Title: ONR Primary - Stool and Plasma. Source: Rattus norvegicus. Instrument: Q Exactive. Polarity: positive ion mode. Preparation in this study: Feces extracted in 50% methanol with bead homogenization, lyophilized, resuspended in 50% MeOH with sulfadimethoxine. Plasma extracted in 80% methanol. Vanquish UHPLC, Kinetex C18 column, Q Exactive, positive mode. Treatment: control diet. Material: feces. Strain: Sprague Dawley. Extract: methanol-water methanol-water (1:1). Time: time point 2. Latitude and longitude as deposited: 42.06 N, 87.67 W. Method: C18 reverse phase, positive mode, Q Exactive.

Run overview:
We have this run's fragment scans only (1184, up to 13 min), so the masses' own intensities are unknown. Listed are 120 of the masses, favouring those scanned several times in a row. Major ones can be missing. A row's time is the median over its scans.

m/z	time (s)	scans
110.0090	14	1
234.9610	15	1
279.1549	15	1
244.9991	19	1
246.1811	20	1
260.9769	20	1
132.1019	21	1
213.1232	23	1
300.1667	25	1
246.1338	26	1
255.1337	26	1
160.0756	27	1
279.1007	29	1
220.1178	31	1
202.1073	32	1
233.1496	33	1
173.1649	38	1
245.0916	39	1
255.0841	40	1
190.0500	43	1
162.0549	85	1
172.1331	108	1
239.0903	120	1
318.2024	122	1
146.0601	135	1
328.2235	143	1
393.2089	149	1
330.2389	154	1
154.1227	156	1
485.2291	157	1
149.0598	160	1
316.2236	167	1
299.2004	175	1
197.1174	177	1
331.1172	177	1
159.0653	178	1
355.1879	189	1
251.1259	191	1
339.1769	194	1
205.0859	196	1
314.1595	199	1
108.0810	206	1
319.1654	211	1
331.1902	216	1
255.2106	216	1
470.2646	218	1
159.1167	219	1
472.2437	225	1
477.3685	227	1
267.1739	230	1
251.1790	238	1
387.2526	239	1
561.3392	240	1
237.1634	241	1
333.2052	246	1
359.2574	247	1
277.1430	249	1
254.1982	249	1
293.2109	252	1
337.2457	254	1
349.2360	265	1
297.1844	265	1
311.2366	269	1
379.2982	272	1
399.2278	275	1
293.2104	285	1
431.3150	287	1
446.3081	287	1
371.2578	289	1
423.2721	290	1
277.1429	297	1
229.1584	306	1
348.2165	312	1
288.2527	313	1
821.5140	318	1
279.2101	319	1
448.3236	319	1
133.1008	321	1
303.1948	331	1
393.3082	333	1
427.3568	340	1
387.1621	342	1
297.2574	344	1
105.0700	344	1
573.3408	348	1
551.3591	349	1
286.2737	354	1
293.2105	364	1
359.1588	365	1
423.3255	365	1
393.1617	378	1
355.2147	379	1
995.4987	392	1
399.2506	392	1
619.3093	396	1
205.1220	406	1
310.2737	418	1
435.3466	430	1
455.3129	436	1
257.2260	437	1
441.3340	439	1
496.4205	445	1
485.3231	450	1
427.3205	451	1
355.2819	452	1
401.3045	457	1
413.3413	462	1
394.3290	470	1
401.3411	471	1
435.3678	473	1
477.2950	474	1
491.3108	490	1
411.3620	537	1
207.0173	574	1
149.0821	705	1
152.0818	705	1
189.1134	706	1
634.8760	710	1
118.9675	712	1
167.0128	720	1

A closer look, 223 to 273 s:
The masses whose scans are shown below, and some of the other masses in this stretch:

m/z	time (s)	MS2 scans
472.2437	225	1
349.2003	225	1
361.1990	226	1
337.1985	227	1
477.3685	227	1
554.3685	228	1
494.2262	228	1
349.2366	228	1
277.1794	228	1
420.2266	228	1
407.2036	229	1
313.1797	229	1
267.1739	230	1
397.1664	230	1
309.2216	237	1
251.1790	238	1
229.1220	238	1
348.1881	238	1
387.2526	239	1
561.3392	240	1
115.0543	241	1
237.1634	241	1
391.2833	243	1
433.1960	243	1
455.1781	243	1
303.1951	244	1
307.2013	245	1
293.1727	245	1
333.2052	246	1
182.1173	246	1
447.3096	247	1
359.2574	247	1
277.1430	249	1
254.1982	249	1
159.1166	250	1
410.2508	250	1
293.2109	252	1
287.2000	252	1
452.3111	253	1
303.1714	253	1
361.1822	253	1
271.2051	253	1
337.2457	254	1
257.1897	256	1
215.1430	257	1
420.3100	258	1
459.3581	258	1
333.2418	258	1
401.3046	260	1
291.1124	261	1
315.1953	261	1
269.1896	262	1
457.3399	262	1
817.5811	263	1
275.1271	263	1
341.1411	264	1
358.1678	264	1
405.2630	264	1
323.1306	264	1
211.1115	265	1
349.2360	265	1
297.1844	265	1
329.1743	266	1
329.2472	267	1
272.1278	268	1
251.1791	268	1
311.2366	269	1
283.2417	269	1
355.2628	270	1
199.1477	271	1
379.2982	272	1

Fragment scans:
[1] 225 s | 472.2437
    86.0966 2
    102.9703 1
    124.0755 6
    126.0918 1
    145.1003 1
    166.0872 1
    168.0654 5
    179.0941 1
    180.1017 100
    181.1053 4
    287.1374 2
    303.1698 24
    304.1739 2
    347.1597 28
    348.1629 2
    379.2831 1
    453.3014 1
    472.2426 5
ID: Small ions: 124.0755 C7H10NO+. Ranked ion formulas (unconfirmed): C25H34N3O6+ 0.41.

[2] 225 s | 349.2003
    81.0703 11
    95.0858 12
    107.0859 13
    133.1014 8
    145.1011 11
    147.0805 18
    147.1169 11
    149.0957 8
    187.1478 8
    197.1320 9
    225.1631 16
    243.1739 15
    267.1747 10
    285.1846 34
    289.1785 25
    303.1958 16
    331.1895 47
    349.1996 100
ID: Likely formula C20H28O5 ([M+H]+, ion C20H29O5+). (p = 0.82).
Assigned peaks: m/z 81.0703 C6H9+; m/z 95.0858 C7H11+; m/z 107.0859 C8H11+; m/z 133.1014 C10H13+; m/z 145.1011 C11H13+; m/z 147.0805 C10H11O+; m/z 147.1169 C11H15+; m/z 149.0957 C10H13O+; m/z 187.1478 C14H19+; m/z 197.1320 C15H17+; m/z 225.1631 C17H21+; m/z 243.1739 C17H23O+; m/z 267.1747 C19H23O+; m/z 285.1846 C19H25O2+ loss of CH2O2 + H2O; m/z 303.1958 C19H27O3+ loss of CH2O2; m/z 349.1996 precursor

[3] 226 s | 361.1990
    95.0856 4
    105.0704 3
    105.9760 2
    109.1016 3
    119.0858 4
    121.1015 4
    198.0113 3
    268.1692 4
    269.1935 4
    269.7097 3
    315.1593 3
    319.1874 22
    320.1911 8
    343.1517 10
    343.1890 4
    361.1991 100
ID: Mass differences fit H2O to 343.1890. Small ions: 121.1015 C9H13+, 119.0858 C9H11+, 109.1016 C8H13+, 105.0704 C8H9+, 95.0856 C7H11+.

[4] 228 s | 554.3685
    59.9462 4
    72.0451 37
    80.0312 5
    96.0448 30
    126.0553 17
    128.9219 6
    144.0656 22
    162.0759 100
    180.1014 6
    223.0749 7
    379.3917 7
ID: Likely formula C30H51NO8 ([M+H]+, ion C30H52NO8+). (p = 0.89). Class: Steroids and steroid derivatives.
Assigned peaks: m/z 72.0451 C3H6NO+; m/z 96.0448 C5H6NO+; m/z 126.0553 C6H8NO2+; m/z 144.0656 C6H10NO3+; m/z 162.0759 C6H12NO4+; m/z 180.1014 C10H14NO2+; m/z 223.0749 C15H11O2+

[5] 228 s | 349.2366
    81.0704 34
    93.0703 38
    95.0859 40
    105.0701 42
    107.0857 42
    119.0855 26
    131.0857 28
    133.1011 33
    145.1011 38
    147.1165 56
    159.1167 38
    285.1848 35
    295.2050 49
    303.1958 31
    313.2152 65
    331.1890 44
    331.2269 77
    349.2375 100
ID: Tentatively Alfadolone, CC12CC(=O)C3C(CCC4CC(O)CCC43C)C1CCC2C(=O)CO or a related isomer (C21H32O4, [M+H]+). (p = 0.67).
Assigned peaks: m/z 81.0704 C6H9+; m/z 93.0703 C7H9+; m/z 95.0859 C7H11+; m/z 105.0701 C8H9+; m/z 107.0857 C8H11+; m/z 119.0855 C9H11+; m/z 131.0857 C10H11+; m/z 133.1011 C10H13+; m/z 145.1011 C11H13+; m/z 147.1165 C11H15+; m/z 159.1167 C12H15+; m/z 285.1848 C19H25O2+; m/z 295.2050 C21H27O+ loss of 3 H2O; m/z 303.1958 C19H27O3+ loss of C2H6O; m/z 331.2269 C21H31O3+ loss of H2O; m/z 349.2375 precursor
Ranked candidates for C21H32O4 [M+H]+: Alfadolone, CC12CC(=O)C3C(CCC4CC(O)CCC43C)C1CCC2C(=O)CO 0.29; CC(=O)C1(O)CCC2C3CCC4CC(O)CCC4(C)C3C(=O)CC21C 0.20; CC(=O)C1CCC2C3CCC4CC(O)C(O)CC4(C)C3C(=O)CC12C 0.07; other 0.44

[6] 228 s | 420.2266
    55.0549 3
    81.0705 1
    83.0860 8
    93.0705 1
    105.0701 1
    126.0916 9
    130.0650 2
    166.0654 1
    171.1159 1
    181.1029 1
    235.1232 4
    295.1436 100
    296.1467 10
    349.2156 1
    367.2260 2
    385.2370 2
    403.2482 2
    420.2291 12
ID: Tentative composition C25H30N3O3+. (p = 0.71).
Assigned peaks: m/z 83.0860 C6H11+; m/z 126.0916 C7H12NO+; m/z 295.1436 C18H19N2O2+; m/z 420.2291 precursor

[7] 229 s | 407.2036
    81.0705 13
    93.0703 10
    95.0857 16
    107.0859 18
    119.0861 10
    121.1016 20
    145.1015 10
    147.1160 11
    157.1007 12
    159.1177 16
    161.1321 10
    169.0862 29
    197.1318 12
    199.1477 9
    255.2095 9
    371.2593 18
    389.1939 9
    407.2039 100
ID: Tentative composition C20H32NaO7+. (p = 0.72).
Assigned peaks: m/z 81.0705 C6H9+; m/z 93.0703 C7H9+; m/z 95.0857 C7H11+; m/z 107.0859 C8H11+; m/z 119.0861 C9H11+; m/z 121.1016 C9H13+; m/z 145.1015 C11H13+; m/z 147.1160 C11H15+; m/z 157.1007 C12H13+; m/z 159.1177 C12H15+; m/z 161.1321 C12H17+; m/z 169.0862 C9H13O3+; m/z 197.1318 C15H17+; m/z 199.1477 C15H19+; m/z 389.1939 C20H30NaO6+ loss of H2O; m/z 407.2039 precursor

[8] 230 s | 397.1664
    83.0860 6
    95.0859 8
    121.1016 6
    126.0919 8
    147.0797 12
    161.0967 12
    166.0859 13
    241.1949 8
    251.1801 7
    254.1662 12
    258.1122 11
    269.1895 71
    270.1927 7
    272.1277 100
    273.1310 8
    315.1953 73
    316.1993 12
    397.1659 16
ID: Small ions: 126.0919 C7H12NO+, 121.1016 C9H13+, 95.0859 C7H11+, 83.0860 C6H11+.

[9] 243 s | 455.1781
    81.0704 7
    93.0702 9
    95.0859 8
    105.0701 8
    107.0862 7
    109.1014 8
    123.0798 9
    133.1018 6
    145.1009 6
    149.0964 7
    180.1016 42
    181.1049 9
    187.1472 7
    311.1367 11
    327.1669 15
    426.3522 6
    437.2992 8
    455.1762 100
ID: Small ions: 149.0964 C10H13O+, 145.1009 C11H13+, 133.1018 C10H13+, 109.1014 C8H13+, 105.0701 C8H9+, 95.0859 C7H11+, 93.0702 C7H9+, 81.0704 C6H9+.

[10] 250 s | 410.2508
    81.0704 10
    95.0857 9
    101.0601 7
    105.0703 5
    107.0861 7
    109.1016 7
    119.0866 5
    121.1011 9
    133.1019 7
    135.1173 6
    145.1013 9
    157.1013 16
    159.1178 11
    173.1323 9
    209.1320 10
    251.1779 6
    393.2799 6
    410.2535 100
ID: Tentative composition C20H37NNaO6+. This ion alone may not settle the call. (p = 0.55).
Assigned peaks: m/z 81.0704 C6H9+; m/z 95.0857 C7H11+; m/z 101.0601 C5H9O2+; m/z 105.0703 C8H9+; m/z 107.0861 C8H11+; m/z 109.1016 C8H13+; m/z 119.0866 C9H11+; m/z 121.1011 C9H13+; m/z 133.1019 C10H13+; m/z 135.1173 C10H15+; m/z 145.1013 C11H13+; m/z 157.1013 C12H13+; m/z 159.1178 C12H15+; m/z 173.1323 C13H17+; m/z 209.1320 C16H17+; m/z 410.2535 precursor

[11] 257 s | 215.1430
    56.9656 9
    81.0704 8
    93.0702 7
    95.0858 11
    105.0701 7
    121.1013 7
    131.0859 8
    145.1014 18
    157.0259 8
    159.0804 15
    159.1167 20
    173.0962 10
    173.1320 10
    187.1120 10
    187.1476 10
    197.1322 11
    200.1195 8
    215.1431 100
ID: Ion formula C15H19O+; adduct and structure open. (p = 1.00).
Assigned peaks: m/z 81.0704 C6H9+; m/z 93.0702 C7H9+; m/z 95.0858 C7H11+; m/z 105.0701 C8H9+; m/z 121.1013 C9H13+ loss of C6H6O; m/z 131.0859 C10H11+ loss of C5H8O; m/z 145.1014 C11H13+ loss of C4H6O; m/z 159.0804 C11H11O+ loss of C4H8; m/z 159.1167 C12H15+ loss of C3H4O; m/z 173.0962 C12H13O+ loss of C3H6; m/z 173.1320 C13H17+ loss of C2H2O; m/z 187.1120 C13H15O+ loss of C2H4; m/z 187.1476 C14H19+ loss of CO; m/z 197.1322 C15H17+ loss of H2O; m/z 200.1195 C14H16O+•; m/z 215.1431 precursor

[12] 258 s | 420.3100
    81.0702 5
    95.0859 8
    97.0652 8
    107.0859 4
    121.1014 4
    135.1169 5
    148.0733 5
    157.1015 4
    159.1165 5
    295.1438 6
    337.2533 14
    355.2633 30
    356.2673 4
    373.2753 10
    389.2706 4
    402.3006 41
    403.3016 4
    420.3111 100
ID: Ion formula C25H42NO4+; adduct and structure open. (p = 0.98).
Assigned peaks: m/z 81.0702 C6H9+; m/z 95.0859 C7H11+; m/z 97.0652 C6H9O+; m/z 107.0859 C8H11+; m/z 121.1014 C9H13+; m/z 135.1169 C10H15+; m/z 157.1015 C12H13+; m/z 159.1165 C12H15+; m/z 337.2533 C24H33O+; m/z 355.2633 C24H35O2+; m/z 373.2753 C24H37O3+ loss of CH5NO; m/z 402.3006 C25H40NO3+ loss of H2O; m/z 420.3111 precursor

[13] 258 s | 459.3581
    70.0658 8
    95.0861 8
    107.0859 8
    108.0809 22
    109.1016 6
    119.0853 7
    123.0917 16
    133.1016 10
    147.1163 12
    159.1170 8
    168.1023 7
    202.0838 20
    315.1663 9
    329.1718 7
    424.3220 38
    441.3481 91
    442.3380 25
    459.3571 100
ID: Likely formula C28H46N2O3 ([M+H]+, ion C28H47N2O3+). (p = 0.75).
Assigned peaks: m/z 70.0658 C4H8N+; m/z 95.0861 C7H11+; m/z 107.0859 C8H11+; m/z 108.0809 C7H10N+; m/z 109.1016 C8H13+; m/z 119.0853 C9H11+; m/z 123.0917 C7H11N2+; m/z 133.1016 C10H13+; m/z 147.1163 C11H15+; m/z 159.1170 C12H15+; m/z 168.1023 C9H14NO2+; m/z 424.3220 C28H42NO2+ loss of H2O + NH3; m/z 441.3481 C28H45N2O2+ loss of H2O; m/z 459.3571 precursor

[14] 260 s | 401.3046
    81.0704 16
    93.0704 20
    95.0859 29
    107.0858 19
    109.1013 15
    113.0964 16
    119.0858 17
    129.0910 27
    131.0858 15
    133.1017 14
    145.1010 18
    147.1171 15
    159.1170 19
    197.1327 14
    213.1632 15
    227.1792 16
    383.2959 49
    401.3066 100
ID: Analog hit: cholic acid | CC(CCC(=O)O)C1CCC2C3C(O)CC4CC(O)CCC4(C)C3CC(O)C12C | [M+H-2H2O]+ | delta +28.0313 | +C2H4. Ion formula C26H41O3+. The formula is firmer than the structure.
Assigned peaks: m/z 81.0704 C6H9+; m/z 93.0704 C7H9+; m/z 95.0859 C7H11+; m/z 107.0858 C8H11+; m/z 109.1013 C8H13+; m/z 113.0964 C7H13O+; m/z 119.0858 C9H11+; m/z 129.0910 C7H13O2+; m/z 131.0858 C10H11+; m/z 133.1017 C10H13+; m/z 145.1010 C11H13+; m/z 147.1171 C11H15+; m/z 159.1170 C12H15+; m/z 197.1327 C15H17+; m/z 213.1632 C16H21+; m/z 227.1792 C17H23+; m/z 401.3066 precursor

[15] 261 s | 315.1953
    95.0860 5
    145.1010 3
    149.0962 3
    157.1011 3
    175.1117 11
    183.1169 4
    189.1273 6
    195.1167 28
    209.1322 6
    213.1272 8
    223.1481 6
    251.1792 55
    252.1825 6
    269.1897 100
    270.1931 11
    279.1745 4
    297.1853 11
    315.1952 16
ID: Ion formula C20H27O3+; adduct and structure open. (p = 1.00). Class: Prenol lipids.
Assigned peaks: m/z 95.0860 C7H11+; m/z 175.1117 C12H15O+; m/z 189.1273 C13H17O+; m/z 195.1167 C15H15+; m/z 209.1322 C16H17+; m/z 213.1272 C15H17O+; m/z 223.1481 C17H19+ loss of C3H8O3; m/z 251.1792 C19H23+ loss of CH2O2 + H2O; m/z 269.1897 C19H25O+ loss of CH2O2; m/z 279.1745 C20H23O+ loss of 2 H2O; m/z 297.1853 C20H25O2+ loss of H2O; m/z 315.1952 precursor

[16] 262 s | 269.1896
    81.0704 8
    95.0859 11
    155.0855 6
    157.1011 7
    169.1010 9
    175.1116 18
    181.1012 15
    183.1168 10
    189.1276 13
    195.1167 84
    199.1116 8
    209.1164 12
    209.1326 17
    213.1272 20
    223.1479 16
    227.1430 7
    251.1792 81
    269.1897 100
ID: Ion formula C19H25O+; adduct and structure open. (p = 1.00).
Assigned peaks: m/z 81.0704 C6H9+; m/z 95.0859 C7H11+; m/z 155.0855 C12H11+; m/z 157.1011 C12H13+; m/z 169.1010 C13H13+; m/z 175.1116 C12H15O+ loss of C7H10; m/z 181.1012 C14H13+ loss of C5H12O; m/z 183.1168 C14H15+ loss of C5H10O; m/z 189.1276 C13H17O+ loss of C6H8; m/z 195.1167 C15H15+ loss of C4H10O; m/z 199.1116 C14H15O+ loss of C5H10; m/z 209.1326 C16H17+ loss of C3H8O; m/z 213.1272 C15H17O+ loss of C4H8; m/z 223.1479 C17H19+ loss of C2H6O; m/z 227.1430 C16H19O+ loss of C3H6; m/z 251.1792 C19H23+ loss of H2O; m/z 269.1897 precursor

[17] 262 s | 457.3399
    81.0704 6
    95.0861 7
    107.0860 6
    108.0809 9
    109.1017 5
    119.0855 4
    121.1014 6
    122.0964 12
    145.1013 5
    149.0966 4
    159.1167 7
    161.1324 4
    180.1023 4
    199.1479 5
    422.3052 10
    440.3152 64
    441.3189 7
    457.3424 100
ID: Ion formula C28H45N2O3+; adduct and structure open. (p = 0.99).
Assigned peaks: m/z 81.0704 C6H9+; m/z 95.0861 C7H11+; m/z 107.0860 C8H11+; m/z 108.0809 C7H10N+; m/z 109.1017 C8H13+; m/z 119.0855 C9H11+; m/z 121.1014 C9H13+; m/z 122.0964 C8H12N+; m/z 145.1013 C11H13+; m/z 149.0966 C10H13O+; m/z 159.1167 C12H15+; m/z 161.1324 C12H17+; m/z 180.1023 C10H14NO2+; m/z 199.1479 C15H19+; m/z 422.3052 C28H40NO2+ loss of H2O + NH3; m/z 440.3152 C28H42NO3+ loss of NH3; m/z 457.3424 precursor

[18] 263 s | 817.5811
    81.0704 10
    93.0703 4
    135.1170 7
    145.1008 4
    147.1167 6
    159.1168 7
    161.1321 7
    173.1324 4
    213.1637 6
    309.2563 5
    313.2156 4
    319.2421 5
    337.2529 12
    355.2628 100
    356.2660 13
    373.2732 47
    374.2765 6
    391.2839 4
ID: Ion formula C48H81O10+; adduct and structure open. (p = 1.00). Class: Steroids and steroid derivatives.
Assigned peaks: m/z 81.0704 C6H9+; m/z 93.0703 C7H9+; m/z 135.1170 C10H15+; m/z 145.1008 C11H13+; m/z 147.1167 C11H15+; m/z 159.1168 C12H15+; m/z 161.1321 C12H17+; m/z 213.1637 C16H21+; m/z 319.2421 C24H31+; m/z 337.2529 C24H33O+; m/z 355.2628 C24H35O2+; m/z 373.2732 C24H37O3+

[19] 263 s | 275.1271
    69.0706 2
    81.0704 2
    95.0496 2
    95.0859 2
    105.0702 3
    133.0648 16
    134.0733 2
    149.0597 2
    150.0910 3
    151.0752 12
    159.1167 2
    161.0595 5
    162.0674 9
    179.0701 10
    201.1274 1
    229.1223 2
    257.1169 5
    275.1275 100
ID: Ion formula C16H19O4+; adduct and structure open. (p = 1.00).
Assigned peaks: m/z 69.0706 C5H9+; m/z 81.0704 C6H9+; m/z 95.0496 C6H7O+; m/z 95.0859 C7H11+; m/z 105.0702 C8H9+; m/z 133.0648 C9H9O+; m/z 149.0597 C9H9O2+; m/z 151.0752 C9H11O2+; m/z 159.1167 C12H15+; m/z 161.0595 C10H9O2+; m/z 162.0674 C10H10O2+•; m/z 179.0701 C10H11O3+ loss of C6H8O; m/z 201.1274 C14H17O+ loss of C2H2O3; m/z 229.1223 C15H17O2+ loss of CH2O2; m/z 257.1169 C16H17O3+ loss of H2O; m/z 275.1275 precursor

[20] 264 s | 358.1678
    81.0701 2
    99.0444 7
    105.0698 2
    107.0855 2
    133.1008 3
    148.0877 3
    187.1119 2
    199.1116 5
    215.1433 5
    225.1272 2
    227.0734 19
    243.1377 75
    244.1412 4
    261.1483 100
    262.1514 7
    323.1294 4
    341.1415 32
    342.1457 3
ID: Likely formula C17H24O5S ([M+NH4]+, ion C17H28NO5S+). (p = 0.97).
Assigned peaks: m/z 99.0444 C5H7O2+; m/z 199.1116 C14H15O+; m/z 215.1433 C15H19O+; m/z 227.0734 C11H15O3S+; m/z 243.1377 C16H19O2+; m/z 261.1483 C16H21O3+; m/z 341.1415 C17H25O5S+ loss of NH3

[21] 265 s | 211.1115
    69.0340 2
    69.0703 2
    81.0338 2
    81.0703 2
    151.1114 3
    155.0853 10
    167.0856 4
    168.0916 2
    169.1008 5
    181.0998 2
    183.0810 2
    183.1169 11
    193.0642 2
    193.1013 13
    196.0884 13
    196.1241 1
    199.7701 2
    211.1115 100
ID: Ion formula C15H15O+; adduct and structure open. (p = 1.00).
Assigned peaks: m/z 69.0340 C4H5O+; m/z 69.0703 C5H9+; m/z 81.0338 C5H5O+; m/z 81.0703 C6H9+; m/z 155.0853 C12H11+ loss of C3H4O; m/z 167.0856 C13H11+ loss of C2H4O; m/z 169.1008 C13H13+ loss of C2H2O; m/z 183.0810 C13H11O+ loss of C2H4; m/z 183.1169 C14H15+ loss of CO; m/z 193.1013 C15H13+ loss of H2O; m/z 196.0884 C14H12O+•; m/z 211.1115 precursor

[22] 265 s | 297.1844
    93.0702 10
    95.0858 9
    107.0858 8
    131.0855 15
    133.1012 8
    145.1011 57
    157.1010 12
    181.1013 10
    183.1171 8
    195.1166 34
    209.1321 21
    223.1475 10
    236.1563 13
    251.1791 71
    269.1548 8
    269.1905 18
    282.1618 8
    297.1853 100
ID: Ion formula C20H25O2+; adduct and structure open. (p = 1.00). Class: Prenol lipids.
Assigned peaks: m/z 93.0702 C7H9+; m/z 95.0858 C7H11+; m/z 107.0858 C8H11+; m/z 131.0855 C10H11+; m/z 133.1012 C10H13+; m/z 145.1011 C11H13+; m/z 157.1010 C12H13+; m/z 181.1013 C14H13+; m/z 183.1171 C14H15+; m/z 195.1166 C15H15+; m/z 209.1321 C16H17+ loss of C4H8O2; m/z 223.1475 C17H19+ loss of C3H6O2; m/z 236.1563 C18H20+•; m/z 251.1791 C19H23+ loss of CH2O2; m/z 269.1548 C18H21O2+ loss of C2H4; m/z 269.1905 C19H25O+ loss of CO; m/z 282.1618 C19H22O2+•; m/z 297.1853 precursor

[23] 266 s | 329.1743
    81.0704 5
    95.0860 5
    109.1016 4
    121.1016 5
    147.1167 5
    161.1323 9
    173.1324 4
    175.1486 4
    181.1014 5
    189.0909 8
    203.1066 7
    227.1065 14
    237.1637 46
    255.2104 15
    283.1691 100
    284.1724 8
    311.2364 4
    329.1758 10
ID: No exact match. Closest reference: Gibberellin A12, C=C1CC23CC1CCC2C1(C)CCCC(C)(C(=O)O)C1C3C(=O)O ([M+H]+ 333.2060), shifted by -4.0313 (-H4). Likely C20H24O4, observed as [M+H]+. The scaffold is a hypothesis.
Assigned peaks: m/z 81.0704 C6H9+; m/z 95.0860 C7H11+; m/z 109.1016 C8H13+; m/z 121.1016 C9H13+; m/z 147.1167 C11H15+; m/z 161.1323 C12H17+; m/z 173.1324 C13H17+; m/z 181.1014 C14H13+; m/z 189.0909 C12H13O2+; m/z 227.1065 C15H15O2+; m/z 237.1637 C18H21+ loss of C2H4O4; m/z 283.1691 C19H23O2+ loss of CH2O2; m/z 329.1758 precursor

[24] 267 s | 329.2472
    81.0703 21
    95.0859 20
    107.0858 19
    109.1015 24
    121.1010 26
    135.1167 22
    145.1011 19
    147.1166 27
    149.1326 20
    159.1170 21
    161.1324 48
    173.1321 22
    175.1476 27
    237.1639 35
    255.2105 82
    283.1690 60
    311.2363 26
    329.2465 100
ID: Ion formula C22H33O2+; adduct and structure open. Possibly formed in the source. (p = 0.95).
Assigned peaks: m/z 81.0703 C6H9+; m/z 95.0859 C7H11+; m/z 107.0858 C8H11+; m/z 109.1015 C8H13+; m/z 121.1010 C9H13+; m/z 135.1167 C10H15+; m/z 145.1011 C11H13+; m/z 147.1166 C11H15+; m/z 149.1326 C11H17+; m/z 159.1170 C12H15+; m/z 161.1324 C12H17+; m/z 173.1321 C13H17+; m/z 175.1476 C13H19+; m/z 255.2105 C19H27+ loss of C3H6O2; m/z 311.2363 C22H31O+ loss of H2O; m/z 329.2465 precursor

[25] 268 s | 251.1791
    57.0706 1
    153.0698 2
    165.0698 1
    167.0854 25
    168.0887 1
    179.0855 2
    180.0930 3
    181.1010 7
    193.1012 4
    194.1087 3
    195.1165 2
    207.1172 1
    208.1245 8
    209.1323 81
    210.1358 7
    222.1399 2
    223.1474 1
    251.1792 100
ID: Ion formula C19H23+; adduct and structure open. (p = 1.00).
Assigned peaks: m/z 167.0854 C13H11+ loss of C6H12; m/z 181.1010 C14H13+ loss of C5H10; m/z 193.1012 C15H13+ loss of C4H10; m/z 208.1245 C16H16+•; m/z 209.1323 C16H17+ loss of C3H6; m/z 251.1792 precursor

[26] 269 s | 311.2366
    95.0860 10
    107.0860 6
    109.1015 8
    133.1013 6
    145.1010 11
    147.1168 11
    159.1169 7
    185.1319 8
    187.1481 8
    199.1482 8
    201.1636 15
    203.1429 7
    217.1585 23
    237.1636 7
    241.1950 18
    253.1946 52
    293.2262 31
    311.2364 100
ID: Ion formula C22H31O+; adduct and structure open. (p = 0.99).
Assigned peaks: m/z 95.0860 C7H11+; m/z 107.0860 C8H11+; m/z 109.1015 C8H13+; m/z 133.1013 C10H13+; m/z 145.1010 C11H13+; m/z 147.1168 C11H15+; m/z 159.1169 C12H15+; m/z 185.1319 C14H17+; m/z 187.1481 C14H19+; m/z 199.1482 C15H19+; m/z 201.1636 C15H21+; m/z 203.1429 C14H19O+; m/z 217.1585 C15H21O+ loss of C7H10; m/z 237.1636 C18H21+ loss of C4H10O; m/z 241.1950 C18H25+ loss of C4H6O; m/z 253.1946 C19H25+ loss of C3H6O; m/z 293.2262 C22H29+ loss of H2O; m/z 311.2364 precursor

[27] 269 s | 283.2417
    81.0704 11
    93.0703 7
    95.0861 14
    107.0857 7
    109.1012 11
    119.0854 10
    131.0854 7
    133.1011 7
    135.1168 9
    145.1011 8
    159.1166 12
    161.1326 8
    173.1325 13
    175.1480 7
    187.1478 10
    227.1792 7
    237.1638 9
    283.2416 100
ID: Ion formula C21H31+; adduct and structure open. (p = 0.99).
Assigned peaks: m/z 81.0704 C6H9+; m/z 93.0703 C7H9+; m/z 95.0861 C7H11+; m/z 107.0857 C8H11+; m/z 109.1012 C8H13+; m/z 119.0854 C9H11+; m/z 131.0854 C10H11+; m/z 133.1011 C10H13+; m/z 135.1168 C10H15+; m/z 145.1011 C11H13+; m/z 159.1166 C12H15+; m/z 161.1326 C12H17+; m/z 173.1325 C13H17+; m/z 175.1480 C13H19+; m/z 187.1478 C14H19+ loss of C7H12; m/z 227.1792 C17H23+ loss of C4H8; m/z 283.2416 precursor
Ranked candidates for C21H34O2 [M+H-2H2O]+: C=CC1CCC2C3C(O)CC4CC(O)CCC4(C)C3CCC12C 0.06; C=CC1CCC2C3CCC4CC(O)CCC4(C)C3CC(O)C12C 0.06; pregnenediol, CC(O)C1CCC2C3CC=C4CC(O)CCC4(C)C3CCC12C 0.05; other 0.83

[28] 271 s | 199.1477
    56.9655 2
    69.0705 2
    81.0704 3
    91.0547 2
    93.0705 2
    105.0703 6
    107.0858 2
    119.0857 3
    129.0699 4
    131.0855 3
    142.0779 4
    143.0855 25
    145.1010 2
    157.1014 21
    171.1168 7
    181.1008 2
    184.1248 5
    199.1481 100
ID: Ion formula C15H19+; adduct and structure open. (p = 1.00).
Assigned peaks: m/z 69.0705 C5H9+; m/z 81.0704 C6H9+; m/z 91.0547 C7H7+; m/z 93.0705 C7H9+; m/z 105.0703 C8H9+ loss of C7H10; m/z 107.0858 C8H11+ loss of C7H8; m/z 119.0857 C9H11+ loss of C6H8; m/z 129.0699 C10H9+ loss of C5H10; m/z 131.0855 C10H11+ loss of C5H8; m/z 142.0779 C11H10+•; m/z 143.0855 C11H11+ loss of C4H8; m/z 145.1010 C11H13+ loss of C4H6; m/z 157.1014 C12H13+ loss of C3H6; m/z 171.1168 C13H15+ loss of C2H4; m/z 184.1248 C14H16+•; m/z 199.1481 precursor

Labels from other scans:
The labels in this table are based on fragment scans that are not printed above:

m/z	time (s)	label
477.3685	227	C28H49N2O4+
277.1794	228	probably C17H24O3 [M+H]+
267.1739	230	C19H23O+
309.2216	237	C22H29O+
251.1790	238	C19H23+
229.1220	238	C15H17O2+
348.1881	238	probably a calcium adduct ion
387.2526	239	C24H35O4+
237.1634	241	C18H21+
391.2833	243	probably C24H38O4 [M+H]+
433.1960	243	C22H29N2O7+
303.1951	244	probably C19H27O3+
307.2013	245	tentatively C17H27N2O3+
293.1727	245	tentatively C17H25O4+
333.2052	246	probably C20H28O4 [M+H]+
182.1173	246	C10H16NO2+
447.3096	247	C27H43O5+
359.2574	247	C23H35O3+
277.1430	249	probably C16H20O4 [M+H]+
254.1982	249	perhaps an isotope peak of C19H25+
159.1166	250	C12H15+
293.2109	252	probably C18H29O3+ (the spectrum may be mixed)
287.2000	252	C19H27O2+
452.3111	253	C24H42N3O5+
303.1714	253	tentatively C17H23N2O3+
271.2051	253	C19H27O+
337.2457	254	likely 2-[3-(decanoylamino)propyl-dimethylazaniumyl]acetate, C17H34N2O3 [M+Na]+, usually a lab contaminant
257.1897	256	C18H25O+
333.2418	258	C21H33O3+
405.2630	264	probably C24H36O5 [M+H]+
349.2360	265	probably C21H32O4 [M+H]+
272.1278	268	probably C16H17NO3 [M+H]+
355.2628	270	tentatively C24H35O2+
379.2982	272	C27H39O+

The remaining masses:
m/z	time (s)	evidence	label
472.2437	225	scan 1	unknown
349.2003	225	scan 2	probably C20H28O5 [M+H]+
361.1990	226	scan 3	unknown
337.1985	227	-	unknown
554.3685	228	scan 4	probably C30H51NO8 [M+H]+
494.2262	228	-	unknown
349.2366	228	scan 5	tentatively Alfadolone or an isomer, C21H32O4 [M+H]+
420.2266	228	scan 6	tentatively C25H30N3O3+
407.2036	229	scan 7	tentatively C20H32NaO7+
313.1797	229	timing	probably [M+H-2H2O]+ of the molecule that gives 349.2003 (C20H28O5)
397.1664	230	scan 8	unknown
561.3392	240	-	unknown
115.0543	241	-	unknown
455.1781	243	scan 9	unknown
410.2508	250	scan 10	tentatively C20H37NNaO6+
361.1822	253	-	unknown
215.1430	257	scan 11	C15H19O+
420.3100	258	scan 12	C25H42NO4+
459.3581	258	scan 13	probably C28H46N2O3 [M+H]+
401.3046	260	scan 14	C26H41O3+
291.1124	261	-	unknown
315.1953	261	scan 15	C20H27O3+
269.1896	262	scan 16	C19H25O+
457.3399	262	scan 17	C28H45N2O3+
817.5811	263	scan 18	C48H81O10+
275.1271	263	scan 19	C16H19O4+
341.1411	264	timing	probably [M+H]+ of the molecule that gives 358.1678 (C17H24O5S)
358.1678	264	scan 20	probably C17H24O5S [M+NH4]+
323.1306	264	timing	probably [M+H-H2O]+ of the molecule that gives 358.1678 (C17H24O5S)
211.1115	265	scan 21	C15H15O+
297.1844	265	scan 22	C20H25O2+
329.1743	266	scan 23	probably C20H24O4 [M+H]+
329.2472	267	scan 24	probably C22H33O2+
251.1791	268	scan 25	C19H23+
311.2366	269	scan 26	C22H31O+
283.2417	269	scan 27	C21H31+
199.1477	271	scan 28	C15H19+

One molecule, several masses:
- At 225 s, 2 masses probably come from one molecule, C20H28O5: 349.2003 [M+H]+ and 313.1797 [M+H-2H2O]+.
- At 264 s, 3 masses probably come from one molecule, C17H24O5S: 358.1678 [M+NH4]+, 341.1411 [M+H]+ and 323.1306 [M+H-H2O]+.